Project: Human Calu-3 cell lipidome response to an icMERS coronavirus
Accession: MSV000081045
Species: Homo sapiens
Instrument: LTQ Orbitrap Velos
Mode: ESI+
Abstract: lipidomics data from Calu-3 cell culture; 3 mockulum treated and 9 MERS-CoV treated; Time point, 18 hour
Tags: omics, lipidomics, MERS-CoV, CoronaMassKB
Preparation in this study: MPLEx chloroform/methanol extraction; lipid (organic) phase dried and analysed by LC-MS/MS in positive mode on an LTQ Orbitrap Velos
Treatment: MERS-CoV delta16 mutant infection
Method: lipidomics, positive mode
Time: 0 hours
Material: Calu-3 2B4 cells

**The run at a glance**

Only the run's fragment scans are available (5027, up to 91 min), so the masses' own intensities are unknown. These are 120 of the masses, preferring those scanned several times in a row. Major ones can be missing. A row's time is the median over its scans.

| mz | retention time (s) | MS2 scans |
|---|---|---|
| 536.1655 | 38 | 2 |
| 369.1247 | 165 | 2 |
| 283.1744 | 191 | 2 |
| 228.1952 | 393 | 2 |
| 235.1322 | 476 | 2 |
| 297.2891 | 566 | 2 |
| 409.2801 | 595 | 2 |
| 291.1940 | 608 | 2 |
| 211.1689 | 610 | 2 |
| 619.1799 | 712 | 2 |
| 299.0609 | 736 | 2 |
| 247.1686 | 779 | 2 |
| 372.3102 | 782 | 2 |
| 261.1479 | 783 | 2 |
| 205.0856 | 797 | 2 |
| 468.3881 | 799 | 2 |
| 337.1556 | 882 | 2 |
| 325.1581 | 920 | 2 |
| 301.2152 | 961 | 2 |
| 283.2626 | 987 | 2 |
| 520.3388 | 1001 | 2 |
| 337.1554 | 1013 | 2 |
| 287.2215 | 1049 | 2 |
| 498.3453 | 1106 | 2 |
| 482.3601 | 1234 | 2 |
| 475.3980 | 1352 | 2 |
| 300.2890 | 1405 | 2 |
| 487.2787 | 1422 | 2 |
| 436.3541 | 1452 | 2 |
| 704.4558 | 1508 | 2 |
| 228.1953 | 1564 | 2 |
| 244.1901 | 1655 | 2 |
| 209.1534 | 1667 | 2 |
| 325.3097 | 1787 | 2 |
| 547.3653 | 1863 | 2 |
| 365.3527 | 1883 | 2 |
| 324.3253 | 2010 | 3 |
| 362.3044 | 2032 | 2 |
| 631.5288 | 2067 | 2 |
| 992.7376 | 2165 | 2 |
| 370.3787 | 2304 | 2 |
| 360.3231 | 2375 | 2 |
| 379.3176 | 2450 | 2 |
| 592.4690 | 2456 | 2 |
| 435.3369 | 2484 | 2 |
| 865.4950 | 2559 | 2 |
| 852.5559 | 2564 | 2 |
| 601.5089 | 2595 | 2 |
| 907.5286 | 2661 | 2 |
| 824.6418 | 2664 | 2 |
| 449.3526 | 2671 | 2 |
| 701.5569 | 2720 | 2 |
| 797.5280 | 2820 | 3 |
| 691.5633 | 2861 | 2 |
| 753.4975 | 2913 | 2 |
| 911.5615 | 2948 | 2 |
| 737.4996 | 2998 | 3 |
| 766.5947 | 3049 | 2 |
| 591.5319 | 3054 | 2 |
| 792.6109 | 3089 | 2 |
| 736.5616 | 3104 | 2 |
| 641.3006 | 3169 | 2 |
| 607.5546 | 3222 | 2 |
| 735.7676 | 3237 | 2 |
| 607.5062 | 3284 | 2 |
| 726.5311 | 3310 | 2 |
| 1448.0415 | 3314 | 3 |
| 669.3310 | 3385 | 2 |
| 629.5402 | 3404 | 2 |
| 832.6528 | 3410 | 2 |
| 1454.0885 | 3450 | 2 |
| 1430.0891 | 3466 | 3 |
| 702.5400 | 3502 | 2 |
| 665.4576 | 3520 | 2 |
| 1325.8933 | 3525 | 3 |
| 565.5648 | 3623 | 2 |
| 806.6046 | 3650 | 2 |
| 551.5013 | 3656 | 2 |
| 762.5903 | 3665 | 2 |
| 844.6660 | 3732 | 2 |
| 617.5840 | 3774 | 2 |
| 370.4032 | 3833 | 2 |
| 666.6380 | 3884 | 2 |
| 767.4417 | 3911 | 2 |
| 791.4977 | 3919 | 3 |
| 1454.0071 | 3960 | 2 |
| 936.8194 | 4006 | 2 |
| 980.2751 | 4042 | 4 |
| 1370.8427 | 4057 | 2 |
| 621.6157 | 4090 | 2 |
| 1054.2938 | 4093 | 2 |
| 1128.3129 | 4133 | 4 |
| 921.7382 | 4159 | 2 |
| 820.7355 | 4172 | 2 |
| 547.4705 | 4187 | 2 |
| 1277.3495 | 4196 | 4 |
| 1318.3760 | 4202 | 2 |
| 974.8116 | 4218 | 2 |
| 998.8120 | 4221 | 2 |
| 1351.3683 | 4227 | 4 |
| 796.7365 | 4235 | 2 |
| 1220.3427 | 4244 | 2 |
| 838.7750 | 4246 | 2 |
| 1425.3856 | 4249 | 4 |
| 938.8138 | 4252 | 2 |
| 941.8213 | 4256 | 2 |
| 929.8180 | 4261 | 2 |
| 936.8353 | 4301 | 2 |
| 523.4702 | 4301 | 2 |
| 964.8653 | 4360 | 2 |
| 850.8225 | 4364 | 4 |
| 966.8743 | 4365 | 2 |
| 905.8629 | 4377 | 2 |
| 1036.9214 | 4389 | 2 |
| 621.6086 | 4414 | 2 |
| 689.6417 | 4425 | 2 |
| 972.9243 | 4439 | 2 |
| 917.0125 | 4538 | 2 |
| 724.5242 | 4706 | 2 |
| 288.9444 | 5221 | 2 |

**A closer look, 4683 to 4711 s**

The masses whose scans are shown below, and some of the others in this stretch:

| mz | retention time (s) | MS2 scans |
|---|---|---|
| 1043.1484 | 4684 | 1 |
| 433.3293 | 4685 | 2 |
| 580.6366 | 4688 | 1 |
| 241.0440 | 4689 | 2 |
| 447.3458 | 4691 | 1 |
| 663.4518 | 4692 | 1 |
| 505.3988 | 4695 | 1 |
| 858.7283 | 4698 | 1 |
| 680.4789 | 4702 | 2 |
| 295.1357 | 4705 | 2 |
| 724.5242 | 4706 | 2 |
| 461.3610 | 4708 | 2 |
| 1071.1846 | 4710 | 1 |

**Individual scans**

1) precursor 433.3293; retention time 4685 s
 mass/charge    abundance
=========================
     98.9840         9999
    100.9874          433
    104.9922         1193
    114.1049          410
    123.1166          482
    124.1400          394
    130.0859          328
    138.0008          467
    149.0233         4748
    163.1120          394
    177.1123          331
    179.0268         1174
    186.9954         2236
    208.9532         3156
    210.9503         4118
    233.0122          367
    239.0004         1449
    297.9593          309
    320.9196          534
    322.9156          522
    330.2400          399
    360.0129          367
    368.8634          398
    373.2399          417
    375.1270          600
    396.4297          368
Tentative composition C27H45O4+. A better scan would help confirm this.

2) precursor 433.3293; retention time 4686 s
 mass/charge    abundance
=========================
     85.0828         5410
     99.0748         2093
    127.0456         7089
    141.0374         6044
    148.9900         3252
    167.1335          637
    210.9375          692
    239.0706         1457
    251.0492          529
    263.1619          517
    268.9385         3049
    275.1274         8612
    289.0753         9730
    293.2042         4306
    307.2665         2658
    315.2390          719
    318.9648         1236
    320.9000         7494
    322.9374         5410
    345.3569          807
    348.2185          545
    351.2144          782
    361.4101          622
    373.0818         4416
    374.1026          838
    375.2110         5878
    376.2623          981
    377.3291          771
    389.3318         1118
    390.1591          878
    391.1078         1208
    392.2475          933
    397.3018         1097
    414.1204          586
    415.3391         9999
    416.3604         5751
Tentative composition C27H45O4+. A better scan would help confirm this. Some main peaks are unassigned, so the spectrum may be mixed.

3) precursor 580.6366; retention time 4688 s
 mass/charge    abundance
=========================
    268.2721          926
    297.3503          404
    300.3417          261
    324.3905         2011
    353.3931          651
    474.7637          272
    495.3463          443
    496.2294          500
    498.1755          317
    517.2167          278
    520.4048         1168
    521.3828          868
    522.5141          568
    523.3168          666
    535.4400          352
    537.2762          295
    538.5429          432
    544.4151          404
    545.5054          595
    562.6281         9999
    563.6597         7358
Tentative composition C39H82NO+.

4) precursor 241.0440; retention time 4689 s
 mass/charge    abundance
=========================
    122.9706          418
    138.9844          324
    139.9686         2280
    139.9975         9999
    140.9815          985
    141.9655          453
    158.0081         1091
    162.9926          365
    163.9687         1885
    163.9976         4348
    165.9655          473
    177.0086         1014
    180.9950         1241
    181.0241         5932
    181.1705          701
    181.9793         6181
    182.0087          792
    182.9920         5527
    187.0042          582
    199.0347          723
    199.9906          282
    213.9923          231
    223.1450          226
Likely inorganic or metal-containing ion. A better scan would help confirm this. (p = 0.78)

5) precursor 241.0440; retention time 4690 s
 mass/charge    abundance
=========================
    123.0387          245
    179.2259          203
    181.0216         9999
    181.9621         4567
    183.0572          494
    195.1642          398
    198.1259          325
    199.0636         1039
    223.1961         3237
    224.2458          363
Likely inorganic or metal-containing ion. A better scan would help confirm this. (p = 0.78)

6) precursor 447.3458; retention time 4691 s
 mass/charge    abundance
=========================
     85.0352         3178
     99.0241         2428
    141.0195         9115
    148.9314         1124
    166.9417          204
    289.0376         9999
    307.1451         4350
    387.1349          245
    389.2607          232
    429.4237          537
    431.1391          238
Tentative composition C28H47O4+. A better scan would help confirm this. Some main peaks are unassigned, so the spectrum may be mixed.

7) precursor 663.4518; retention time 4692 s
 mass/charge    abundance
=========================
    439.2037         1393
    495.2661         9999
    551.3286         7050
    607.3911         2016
Tentatively Tris(2,4-di-tert-butylphenyl)phosphate, CC(C)(C)c1ccc(OP(=O)(Oc2ccc(C(C)(C)C)cc2C(C)(C)C)Oc2ccc(C(C)(C)C)cc2C(C)(C)C)c(C(C)(C)C)c1 (C42H63O4P, [M+H]+). (p = 0.54). Class: Organic phosphoric acids and derivatives.
Annotated peaks: 439.2037 = C26H32O4P+ | 495.2661 = C30H40O4P+ loss of C12H24 | 551.3286 = C34H48O4P+ loss of C8H16 | 607.3911 = C38H56O4P+ loss of C4H8
Ranked candidates for C42H63O4P [M+H]+: Tris(2,4-di-tert-butylphenyl)phosphate, CC(C)(C)c1ccc(OP(=O)(Oc2ccc(C(C)(C)C)cc2C(C)(C)C)Oc2ccc(C(C)(C)C)cc2C(C)(C)C)c(C(C)(C)C)c1 0.54 | tris(3,5-ditert-butylphenyl) phosphate, CC(C)(C)c1cc(OP(=O)(Oc2cc(C(C)(C)C)cc(C(C)(C)C)c2)Oc2cc(C(C)(C)C)cc(C(C)(C)C)c2)cc(C(C)(C)C)c1 0.04 | not listed 0.42

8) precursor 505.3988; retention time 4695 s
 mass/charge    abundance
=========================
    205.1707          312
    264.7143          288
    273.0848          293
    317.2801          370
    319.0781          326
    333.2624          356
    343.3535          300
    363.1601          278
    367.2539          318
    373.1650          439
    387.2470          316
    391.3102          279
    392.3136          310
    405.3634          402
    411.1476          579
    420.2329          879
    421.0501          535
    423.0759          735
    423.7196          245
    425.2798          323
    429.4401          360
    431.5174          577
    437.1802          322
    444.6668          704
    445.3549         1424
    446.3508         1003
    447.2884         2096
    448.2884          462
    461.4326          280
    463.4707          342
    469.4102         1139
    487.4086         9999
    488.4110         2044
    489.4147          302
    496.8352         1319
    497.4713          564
Tentative composition C30H53N2O4+. A better scan would help confirm this. Some main peaks are unassigned, so the spectrum may be mixed.

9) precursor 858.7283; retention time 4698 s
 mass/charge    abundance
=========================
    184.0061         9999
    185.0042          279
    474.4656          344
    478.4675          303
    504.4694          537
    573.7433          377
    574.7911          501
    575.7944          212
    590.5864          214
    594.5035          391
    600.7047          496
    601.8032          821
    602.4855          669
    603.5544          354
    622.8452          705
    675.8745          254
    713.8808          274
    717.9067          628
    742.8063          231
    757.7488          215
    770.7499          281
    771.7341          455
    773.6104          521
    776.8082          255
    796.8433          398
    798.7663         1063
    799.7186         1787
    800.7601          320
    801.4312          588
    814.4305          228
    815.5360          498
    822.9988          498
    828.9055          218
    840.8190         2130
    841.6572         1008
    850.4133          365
Tentative composition C50H101NO7P+. This ion alone may not settle the call.

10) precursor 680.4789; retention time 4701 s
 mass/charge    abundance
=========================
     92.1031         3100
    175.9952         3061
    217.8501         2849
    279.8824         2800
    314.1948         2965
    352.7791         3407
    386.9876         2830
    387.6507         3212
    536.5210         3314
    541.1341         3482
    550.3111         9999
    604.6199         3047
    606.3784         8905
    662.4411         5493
Tentative composition C42H67NO4P+. This ion alone may not settle the call.

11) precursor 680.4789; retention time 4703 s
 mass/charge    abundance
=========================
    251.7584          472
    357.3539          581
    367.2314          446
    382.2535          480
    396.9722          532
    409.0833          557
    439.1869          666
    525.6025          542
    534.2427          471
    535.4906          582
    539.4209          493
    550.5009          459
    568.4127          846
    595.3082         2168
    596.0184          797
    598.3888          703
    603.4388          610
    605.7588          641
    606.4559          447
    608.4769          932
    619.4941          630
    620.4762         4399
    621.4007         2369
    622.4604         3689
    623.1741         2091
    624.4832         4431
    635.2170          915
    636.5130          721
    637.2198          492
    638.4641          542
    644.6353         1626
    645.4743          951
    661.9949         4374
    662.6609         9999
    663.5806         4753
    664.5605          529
Tentative composition C42H67NO4P+. This ion alone may not settle the call.

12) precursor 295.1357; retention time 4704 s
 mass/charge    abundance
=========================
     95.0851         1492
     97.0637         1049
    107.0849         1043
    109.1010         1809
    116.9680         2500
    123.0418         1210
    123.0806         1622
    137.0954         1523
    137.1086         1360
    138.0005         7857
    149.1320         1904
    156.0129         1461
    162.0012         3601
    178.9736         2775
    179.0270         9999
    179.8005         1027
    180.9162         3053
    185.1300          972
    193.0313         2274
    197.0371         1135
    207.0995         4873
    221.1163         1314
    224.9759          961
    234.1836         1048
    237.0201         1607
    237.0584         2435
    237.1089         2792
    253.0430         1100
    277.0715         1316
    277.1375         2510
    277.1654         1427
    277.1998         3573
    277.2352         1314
Low-mass fragments fit 149.1320 C11H17+, 123.0806 C8H11O+, 109.1010 C8H13+, 107.0849 C8H11+, 95.0851 C7H11+.

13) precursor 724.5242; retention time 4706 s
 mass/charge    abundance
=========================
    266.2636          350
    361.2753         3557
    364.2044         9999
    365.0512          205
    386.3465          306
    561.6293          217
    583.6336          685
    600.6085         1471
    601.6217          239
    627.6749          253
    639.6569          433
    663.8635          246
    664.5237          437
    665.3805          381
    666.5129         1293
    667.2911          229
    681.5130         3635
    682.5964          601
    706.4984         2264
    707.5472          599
Tentative composition C41H75NO7P+. (p = 0.74). Class: Glycerophospholipids.
Annotated peaks: 361.2753 = C23H37O3+

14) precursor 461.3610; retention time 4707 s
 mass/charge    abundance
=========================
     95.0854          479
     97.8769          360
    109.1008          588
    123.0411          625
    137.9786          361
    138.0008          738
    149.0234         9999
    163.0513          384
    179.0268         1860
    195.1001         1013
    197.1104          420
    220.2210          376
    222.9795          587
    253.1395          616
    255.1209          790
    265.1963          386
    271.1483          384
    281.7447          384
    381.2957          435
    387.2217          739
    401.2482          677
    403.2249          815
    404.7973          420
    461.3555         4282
Tentative composition C29H49O4+. (p = 0.72).
Annotated peaks: 95.0854 = C7H11+ | 109.1008 = C8H13+ | 149.0234 = C8H5O3+
Ranked candidates for C29H48O4 [M+H]+: 1-O-decyl 2-O-undecyl benzene-1,2-dicarboxylate, CCCCCCCCCCCOC(=O)c1ccccc1C(=O)OCCCCCCCCCC 0.11 | 2-henicosoxycarbonylbenzoic acid, CCCCCCCCCCCCCCCCCCCCCOC(=O)c1ccccc1C(=O)O 0.04 | not listed 0.85

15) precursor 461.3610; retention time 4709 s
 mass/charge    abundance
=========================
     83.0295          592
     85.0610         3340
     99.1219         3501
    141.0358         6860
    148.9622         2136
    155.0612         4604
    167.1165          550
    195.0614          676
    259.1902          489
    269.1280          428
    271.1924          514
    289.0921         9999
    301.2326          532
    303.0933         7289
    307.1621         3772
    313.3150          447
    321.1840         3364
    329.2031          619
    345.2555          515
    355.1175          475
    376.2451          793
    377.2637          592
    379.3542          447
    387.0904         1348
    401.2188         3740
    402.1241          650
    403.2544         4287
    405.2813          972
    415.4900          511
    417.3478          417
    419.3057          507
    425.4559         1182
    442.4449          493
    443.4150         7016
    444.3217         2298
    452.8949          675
Tentative composition C29H49O4+. A better scan would help confirm this. Some main peaks are unassigned, so the spectrum may be mixed.

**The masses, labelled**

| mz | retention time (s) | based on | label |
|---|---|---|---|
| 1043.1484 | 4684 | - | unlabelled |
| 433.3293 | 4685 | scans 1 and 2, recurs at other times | tentatively C27H45O4+ (perhaps background, or a peak's tail) |
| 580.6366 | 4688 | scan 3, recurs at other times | tentatively C39H82NO+ (perhaps background, or a peak's tail) |
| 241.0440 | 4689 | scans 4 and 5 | probably an inorganic or metal-containing ion |
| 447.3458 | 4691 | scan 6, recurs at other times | tentatively C28H47O4+ (the spectrum may be mixed) (perhaps background, or a peak's tail) |
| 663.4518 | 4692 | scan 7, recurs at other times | tentatively Tris(2,4-di-tert-butylphenyl)phosphate, C42H63O4P [M+H]+, usually a lab contaminant (perhaps background, or a peak's tail) |
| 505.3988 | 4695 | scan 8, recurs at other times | tentatively C30H53N2O4+ (the spectrum may be mixed) (perhaps background, or a peak's tail) |
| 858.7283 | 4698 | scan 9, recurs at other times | tentatively C50H101NO7P+ (perhaps background, or a peak's tail) |
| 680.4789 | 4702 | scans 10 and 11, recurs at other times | tentatively C42H67NO4P+ (perhaps background, or a peak's tail) |
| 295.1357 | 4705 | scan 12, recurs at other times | unlabelled (perhaps background, or a peak's tail) |
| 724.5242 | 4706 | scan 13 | tentatively C41H75NO7P+ |
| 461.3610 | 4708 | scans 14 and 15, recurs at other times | tentatively C29H49O4+ (perhaps background, or a peak's tail) |
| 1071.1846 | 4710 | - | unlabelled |